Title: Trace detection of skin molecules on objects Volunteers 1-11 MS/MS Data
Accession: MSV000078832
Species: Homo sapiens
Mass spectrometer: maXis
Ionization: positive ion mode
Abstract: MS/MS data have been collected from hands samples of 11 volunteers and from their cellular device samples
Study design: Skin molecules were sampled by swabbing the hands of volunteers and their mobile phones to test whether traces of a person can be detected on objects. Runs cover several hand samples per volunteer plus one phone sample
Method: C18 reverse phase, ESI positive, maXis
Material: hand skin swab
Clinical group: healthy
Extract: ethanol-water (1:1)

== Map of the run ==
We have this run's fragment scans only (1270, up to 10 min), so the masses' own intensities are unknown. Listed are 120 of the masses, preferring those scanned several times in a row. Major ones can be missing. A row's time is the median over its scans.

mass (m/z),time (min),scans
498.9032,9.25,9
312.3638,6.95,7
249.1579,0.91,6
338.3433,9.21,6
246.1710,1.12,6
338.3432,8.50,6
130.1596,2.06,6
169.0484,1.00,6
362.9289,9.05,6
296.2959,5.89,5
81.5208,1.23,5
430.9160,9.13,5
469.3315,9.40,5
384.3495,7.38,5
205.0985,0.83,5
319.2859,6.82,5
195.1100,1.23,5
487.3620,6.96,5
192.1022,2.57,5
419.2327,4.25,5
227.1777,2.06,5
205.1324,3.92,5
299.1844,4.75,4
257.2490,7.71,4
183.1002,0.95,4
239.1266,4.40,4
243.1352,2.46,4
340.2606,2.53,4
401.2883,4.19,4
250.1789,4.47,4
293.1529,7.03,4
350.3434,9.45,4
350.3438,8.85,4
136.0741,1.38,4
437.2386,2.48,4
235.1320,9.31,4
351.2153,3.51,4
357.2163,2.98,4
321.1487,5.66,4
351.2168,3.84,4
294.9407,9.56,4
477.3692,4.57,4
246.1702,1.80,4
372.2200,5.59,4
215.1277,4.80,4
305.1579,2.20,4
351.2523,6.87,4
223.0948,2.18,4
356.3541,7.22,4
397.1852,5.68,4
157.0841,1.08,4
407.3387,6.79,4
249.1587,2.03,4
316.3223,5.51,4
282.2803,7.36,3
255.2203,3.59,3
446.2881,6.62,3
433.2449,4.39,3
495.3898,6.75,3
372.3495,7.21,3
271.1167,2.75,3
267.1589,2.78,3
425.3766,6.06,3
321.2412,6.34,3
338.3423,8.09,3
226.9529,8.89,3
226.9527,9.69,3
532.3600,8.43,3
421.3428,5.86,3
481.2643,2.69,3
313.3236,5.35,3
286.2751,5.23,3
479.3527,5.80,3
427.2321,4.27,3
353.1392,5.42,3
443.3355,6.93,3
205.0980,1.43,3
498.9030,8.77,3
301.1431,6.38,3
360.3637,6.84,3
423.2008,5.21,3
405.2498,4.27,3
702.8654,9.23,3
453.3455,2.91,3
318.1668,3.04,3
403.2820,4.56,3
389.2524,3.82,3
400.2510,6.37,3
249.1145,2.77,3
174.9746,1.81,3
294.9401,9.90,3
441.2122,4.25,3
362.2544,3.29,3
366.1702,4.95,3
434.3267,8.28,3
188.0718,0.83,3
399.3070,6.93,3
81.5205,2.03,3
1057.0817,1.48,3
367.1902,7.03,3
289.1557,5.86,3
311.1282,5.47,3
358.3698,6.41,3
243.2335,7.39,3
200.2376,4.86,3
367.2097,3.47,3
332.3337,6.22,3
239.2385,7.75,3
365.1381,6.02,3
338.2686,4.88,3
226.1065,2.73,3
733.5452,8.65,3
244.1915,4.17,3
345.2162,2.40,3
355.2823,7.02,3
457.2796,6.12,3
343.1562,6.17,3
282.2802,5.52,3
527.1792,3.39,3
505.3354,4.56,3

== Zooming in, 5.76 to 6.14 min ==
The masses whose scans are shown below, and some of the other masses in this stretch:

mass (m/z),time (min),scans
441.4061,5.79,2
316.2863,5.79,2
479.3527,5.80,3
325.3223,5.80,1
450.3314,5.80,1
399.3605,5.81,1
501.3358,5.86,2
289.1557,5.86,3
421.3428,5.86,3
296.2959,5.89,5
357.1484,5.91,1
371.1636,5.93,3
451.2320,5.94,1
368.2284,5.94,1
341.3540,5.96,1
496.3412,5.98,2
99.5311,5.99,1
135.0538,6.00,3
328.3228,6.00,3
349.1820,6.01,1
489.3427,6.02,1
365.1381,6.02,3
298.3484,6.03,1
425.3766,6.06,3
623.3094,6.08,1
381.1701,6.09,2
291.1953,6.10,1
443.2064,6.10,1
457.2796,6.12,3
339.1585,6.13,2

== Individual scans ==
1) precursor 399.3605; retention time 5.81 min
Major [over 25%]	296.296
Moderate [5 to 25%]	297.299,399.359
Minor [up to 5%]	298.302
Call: [M+H]+ of C23H46N2O3; probably pendecamaine, CCCCCCCCCCCCCCCC(=O)NCCC[N+](C)(C)CC(=O)[O-] or a near isomer. Class: Carboxylic acids and derivatives.
Peak formulas, by exact mass:
  399.359: precursor
  296.296: C19H38NO+

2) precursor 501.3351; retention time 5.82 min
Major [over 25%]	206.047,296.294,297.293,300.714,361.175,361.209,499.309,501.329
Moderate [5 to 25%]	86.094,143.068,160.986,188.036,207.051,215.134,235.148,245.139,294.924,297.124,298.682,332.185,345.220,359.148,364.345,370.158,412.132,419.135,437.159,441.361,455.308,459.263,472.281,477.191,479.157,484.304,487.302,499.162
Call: Best ion formula, uncertain: C24H50N2NaO5S+. Another ion of the same compound would help confirm this.

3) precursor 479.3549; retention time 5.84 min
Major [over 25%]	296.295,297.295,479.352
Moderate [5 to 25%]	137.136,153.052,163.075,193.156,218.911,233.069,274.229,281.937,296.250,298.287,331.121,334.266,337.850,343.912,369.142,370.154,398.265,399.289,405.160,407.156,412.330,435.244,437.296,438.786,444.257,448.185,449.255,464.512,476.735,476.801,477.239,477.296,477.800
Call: [M+H]+ of C24H50N2O5S; a weak lead is CCCCCCCCCCCCCCCC(=O)NCCC[N+](C)(C)CC(O)CS(=O)(=O)[O-] or something close to it. This scan alone may not settle the call.
Peak formulas, by exact mass:
  479.352: precursor
  296.295: C19H38NO+
  163.075: C10H11O2+

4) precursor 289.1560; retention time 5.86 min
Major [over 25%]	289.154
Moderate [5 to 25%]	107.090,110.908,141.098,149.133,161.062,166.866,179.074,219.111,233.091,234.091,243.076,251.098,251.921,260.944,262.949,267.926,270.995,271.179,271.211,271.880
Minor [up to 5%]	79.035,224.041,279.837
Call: Composition C12H27NaO4P+; not identified further. Another ion of the same compound would help confirm this.

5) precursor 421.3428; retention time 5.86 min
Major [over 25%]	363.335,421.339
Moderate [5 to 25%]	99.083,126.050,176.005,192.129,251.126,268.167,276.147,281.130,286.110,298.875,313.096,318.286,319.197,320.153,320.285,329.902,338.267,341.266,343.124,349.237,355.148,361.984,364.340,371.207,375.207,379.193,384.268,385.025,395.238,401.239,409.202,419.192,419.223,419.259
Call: Appears at about the same time as scan 1, and the two masses fit one molecule, C23H46N2O3, as [M+H]+ there and [M+Na]+ here. So this ion is probably C23H46N2NaO3+.

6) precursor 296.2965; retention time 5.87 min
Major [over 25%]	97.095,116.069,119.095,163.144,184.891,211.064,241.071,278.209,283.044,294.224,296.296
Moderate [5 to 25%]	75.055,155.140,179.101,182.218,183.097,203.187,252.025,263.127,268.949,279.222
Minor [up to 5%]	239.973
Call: By mass alone: 75.055 C2H7N2O+. Formula: undetermined. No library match.

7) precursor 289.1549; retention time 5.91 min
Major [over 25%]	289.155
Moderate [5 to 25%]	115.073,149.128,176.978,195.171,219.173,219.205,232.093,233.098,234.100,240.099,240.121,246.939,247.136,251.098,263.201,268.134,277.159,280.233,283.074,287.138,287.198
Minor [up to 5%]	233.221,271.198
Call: Best ion formula, uncertain: C12H27NaO4P+. Another ion of the same compound would help confirm this.

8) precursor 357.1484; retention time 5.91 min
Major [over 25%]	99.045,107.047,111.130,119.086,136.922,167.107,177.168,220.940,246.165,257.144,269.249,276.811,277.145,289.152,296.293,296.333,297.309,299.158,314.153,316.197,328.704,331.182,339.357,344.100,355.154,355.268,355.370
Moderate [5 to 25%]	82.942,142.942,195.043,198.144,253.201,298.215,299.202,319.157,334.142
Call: By mass alone: 119.086 C9H11+, 99.045 C5H7O2+. Formula: undetermined. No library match.

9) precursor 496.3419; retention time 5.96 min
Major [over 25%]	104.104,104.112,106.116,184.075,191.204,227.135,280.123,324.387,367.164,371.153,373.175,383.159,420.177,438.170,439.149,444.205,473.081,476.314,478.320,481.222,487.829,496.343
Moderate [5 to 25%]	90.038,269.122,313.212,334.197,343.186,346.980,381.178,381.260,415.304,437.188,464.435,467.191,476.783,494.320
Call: Best ion formula, uncertain: C24H51NO7P+. This scan alone may not settle the call. Some main peaks are unassigned, so the spectrum may be mixed.

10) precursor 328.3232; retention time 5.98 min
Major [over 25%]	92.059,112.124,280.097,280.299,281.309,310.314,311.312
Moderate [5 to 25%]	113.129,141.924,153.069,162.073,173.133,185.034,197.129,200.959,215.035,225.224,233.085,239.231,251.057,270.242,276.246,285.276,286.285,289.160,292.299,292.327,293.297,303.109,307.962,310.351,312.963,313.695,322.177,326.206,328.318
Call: Best ion formula, uncertain: C20H42NO2+. Some main peaks are unassigned, so the spectrum may be mixed.

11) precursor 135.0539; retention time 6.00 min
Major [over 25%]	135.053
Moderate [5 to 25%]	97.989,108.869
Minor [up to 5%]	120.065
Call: Best ion formula, uncertain: C5H8N2NaO+. Another ion of the same compound would help confirm this.

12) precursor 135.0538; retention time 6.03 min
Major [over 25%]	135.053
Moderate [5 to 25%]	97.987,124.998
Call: Composition C5H8N2NaO+; not identified further. Another ion of the same compound would help confirm this.

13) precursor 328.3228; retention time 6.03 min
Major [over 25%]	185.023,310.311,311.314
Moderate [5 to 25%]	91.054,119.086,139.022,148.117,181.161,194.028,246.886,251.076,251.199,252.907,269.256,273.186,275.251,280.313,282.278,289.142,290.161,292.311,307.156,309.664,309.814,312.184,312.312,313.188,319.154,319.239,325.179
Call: Composition C20H42NO2+; not identified further.

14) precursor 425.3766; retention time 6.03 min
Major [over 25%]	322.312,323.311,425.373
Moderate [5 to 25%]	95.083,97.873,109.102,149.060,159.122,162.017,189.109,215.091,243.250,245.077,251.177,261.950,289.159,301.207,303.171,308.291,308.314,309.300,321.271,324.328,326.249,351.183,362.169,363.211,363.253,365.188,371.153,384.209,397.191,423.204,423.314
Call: C25H49N2O3+; most likely C25H48N2O3 as [M+H]+. No structure assigned. Some main peaks are unassigned, so the spectrum may be mixed.

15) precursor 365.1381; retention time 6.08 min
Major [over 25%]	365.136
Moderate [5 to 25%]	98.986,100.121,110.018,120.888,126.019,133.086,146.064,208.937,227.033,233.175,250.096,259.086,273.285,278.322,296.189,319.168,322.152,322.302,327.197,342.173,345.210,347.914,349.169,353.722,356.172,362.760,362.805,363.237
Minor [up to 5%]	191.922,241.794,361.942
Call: Best ion formula, uncertain: C20H22NaO5+. Another ion of the same compound would help confirm this.

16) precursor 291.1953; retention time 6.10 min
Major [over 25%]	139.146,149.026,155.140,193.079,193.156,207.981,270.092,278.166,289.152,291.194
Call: Best ion formula, uncertain: C16H28NaO3+. Another ion of the same compound would help confirm this. Some main peaks are unassigned, so the spectrum may be mixed.

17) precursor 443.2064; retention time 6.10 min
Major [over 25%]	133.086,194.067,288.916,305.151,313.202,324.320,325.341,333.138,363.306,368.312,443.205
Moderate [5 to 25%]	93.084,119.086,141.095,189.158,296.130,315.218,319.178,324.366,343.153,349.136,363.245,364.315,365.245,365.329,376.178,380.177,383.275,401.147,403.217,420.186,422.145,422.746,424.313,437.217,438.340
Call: Precursor loses SO3 to 363.245. By mass alone: 119.086 C9H11+. Formula: undetermined. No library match.

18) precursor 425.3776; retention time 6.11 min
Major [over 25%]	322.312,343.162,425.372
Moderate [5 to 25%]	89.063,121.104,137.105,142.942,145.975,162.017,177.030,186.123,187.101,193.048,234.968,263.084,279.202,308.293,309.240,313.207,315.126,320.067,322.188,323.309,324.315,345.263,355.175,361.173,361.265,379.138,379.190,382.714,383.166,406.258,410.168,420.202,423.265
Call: Best ion formula, uncertain: C25H49N2O3+. Some main peaks are unassigned, so the spectrum may be mixed.

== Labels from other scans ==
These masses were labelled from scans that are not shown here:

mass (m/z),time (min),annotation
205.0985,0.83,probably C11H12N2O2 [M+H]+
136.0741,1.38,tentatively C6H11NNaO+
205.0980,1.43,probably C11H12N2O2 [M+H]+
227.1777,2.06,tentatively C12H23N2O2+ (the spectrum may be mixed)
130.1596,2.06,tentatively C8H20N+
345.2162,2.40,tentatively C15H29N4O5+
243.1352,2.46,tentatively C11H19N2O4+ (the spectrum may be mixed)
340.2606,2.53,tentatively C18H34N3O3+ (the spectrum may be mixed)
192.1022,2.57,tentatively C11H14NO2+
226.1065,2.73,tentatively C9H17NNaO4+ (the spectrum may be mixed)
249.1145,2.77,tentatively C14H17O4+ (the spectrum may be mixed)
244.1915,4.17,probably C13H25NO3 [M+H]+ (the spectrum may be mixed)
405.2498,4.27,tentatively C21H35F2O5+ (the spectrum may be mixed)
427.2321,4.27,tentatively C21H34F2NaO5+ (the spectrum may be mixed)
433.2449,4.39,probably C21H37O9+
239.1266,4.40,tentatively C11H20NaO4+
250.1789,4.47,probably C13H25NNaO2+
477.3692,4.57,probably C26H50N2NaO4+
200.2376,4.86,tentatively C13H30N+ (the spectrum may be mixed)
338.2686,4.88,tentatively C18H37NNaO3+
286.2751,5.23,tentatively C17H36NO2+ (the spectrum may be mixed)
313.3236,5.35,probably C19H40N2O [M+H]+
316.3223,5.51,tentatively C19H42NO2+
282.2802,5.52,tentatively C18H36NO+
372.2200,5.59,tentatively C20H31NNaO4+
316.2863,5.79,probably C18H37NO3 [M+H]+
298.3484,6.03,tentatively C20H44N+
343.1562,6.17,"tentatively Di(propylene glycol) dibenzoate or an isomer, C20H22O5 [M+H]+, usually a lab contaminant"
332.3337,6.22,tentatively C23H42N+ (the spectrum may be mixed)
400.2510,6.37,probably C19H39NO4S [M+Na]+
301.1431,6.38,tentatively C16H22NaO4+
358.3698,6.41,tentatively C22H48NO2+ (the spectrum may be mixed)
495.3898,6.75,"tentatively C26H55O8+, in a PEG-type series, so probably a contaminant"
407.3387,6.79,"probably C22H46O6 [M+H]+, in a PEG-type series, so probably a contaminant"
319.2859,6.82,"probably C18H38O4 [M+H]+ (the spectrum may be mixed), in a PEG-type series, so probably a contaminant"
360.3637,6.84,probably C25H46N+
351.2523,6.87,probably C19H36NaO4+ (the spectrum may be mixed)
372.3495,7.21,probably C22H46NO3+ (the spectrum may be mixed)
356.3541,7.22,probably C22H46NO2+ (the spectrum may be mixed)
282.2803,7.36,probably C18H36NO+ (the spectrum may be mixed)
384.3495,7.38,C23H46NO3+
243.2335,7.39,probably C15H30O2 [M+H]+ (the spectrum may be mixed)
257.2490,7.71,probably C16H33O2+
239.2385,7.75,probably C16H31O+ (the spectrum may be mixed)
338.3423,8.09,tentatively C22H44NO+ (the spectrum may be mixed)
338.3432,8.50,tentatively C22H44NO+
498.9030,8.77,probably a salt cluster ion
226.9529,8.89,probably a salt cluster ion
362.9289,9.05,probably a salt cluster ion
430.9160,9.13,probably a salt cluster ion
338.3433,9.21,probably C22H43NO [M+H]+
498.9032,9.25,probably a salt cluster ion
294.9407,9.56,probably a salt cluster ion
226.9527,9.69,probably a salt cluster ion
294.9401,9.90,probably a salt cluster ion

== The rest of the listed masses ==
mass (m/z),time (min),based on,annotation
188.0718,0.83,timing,probably [M+H-NH3]+ of the molecule that gives 205.0985 (C11H12N2O2)
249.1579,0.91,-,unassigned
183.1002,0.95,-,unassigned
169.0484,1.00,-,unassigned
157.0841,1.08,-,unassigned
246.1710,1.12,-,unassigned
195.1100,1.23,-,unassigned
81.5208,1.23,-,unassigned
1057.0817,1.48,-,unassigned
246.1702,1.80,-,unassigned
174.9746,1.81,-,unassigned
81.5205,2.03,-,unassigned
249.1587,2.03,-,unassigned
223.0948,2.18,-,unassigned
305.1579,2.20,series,"likely an ethoxylated polymer, in a series with steps of C2H4O"
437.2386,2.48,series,"likely an ethoxylated polymer, in a series with steps of C2H4O"
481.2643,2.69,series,"likely an ethoxylated polymer, in a series with steps of C2H4O"
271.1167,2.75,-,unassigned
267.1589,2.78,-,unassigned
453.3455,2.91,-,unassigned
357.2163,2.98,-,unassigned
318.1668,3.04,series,"likely an ethoxylated polymer, in a series with steps of C2H4O"
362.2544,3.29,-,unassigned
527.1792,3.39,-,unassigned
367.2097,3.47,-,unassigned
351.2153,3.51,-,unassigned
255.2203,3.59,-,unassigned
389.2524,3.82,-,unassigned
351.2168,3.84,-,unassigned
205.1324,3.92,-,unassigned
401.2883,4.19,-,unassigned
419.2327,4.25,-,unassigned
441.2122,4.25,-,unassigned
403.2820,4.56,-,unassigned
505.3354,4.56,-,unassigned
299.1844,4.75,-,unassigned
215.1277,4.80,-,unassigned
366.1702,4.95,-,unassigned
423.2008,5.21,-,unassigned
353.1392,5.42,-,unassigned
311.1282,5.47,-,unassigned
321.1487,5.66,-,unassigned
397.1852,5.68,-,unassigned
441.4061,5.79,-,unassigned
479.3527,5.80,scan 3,"tentatively CCCCCCCCCCCCCCCC(=O)NCCC[N+](C)(C)CC(O)CS(=O)(=O)[O-] or an isomer, C24H50N2O5S [M+H]+, usually a lab contaminant"
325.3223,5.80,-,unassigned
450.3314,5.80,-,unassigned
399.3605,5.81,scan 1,"likely pendecamaine or an isomer, C23H46N2O3 [M+H]+, usually a lab contaminant"
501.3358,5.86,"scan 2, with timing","probably [M+Na]+ of the molecule that gives 479.3527 (C24H50N2O5S), usually a lab contaminant"
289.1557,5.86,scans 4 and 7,probably C12H27NaO4P+
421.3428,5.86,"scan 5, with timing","probably [M+Na]+ of the molecule that gives 399.3605 (likely pendecamaine or an isomer), usually a lab contaminant"
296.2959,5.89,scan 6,unassigned
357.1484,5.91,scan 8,unassigned
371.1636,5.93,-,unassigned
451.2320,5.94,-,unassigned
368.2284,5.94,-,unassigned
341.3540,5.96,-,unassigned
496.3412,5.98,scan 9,tentatively C24H51NO7P+ (the spectrum may be mixed)
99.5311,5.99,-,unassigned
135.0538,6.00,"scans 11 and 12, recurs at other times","tentatively C5H8N2NaO+ (perhaps background, or a peak's tail)"
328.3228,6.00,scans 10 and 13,tentatively C20H42NO2+ (the spectrum may be mixed)
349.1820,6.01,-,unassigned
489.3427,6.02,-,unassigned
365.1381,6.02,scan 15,tentatively C20H22NaO5+
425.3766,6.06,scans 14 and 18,probably C25H48N2O3 [M+H]+ (the spectrum may be mixed)
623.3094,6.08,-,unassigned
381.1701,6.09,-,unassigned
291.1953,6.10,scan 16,tentatively C16H28NaO3+ (the spectrum may be mixed)
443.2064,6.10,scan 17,unassigned
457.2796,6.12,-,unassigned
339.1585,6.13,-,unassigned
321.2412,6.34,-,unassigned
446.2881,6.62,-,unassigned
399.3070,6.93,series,"likely an ethoxylated polymer, in a series with steps of C2H4O"
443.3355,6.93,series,"likely an ethoxylated polymer, in a series with steps of C2H4O"
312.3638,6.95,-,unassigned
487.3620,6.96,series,"likely an ethoxylated polymer, in a series with steps of C2H4O"
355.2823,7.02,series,"likely an ethoxylated polymer, in a series with steps of C2H4O"
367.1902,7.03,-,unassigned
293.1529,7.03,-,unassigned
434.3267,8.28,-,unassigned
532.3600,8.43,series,"likely an ethoxylated polymer, in a series with steps of C2H4O"
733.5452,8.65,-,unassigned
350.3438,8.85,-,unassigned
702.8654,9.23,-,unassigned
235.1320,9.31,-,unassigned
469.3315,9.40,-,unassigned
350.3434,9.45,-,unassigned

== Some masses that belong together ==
- At 0.83 min, 2 masses probably come from one molecule, C11H12N2O2: 205.0985 [M+H]+ and 188.0718 [M+H-NH3]+.
- At 5.80 min, 2 masses probably come from one molecule, tentatively CCCCCCCCCCCCCCCC(=O)NCCC[N+](C)(C)CC(O)CS(=O)(=O)[O-] or an isomer (C24H50N2O5S), usually a lab contaminant: 479.3527 [M+H]+ and 501.3358 [M+Na]+.
- At 5.81 min, 2 masses probably come from one molecule, likely pendecamaine or an isomer (C23H46N2O3), usually a lab contaminant: 399.3605 [M+H]+ and 421.3428 [M+Na]+.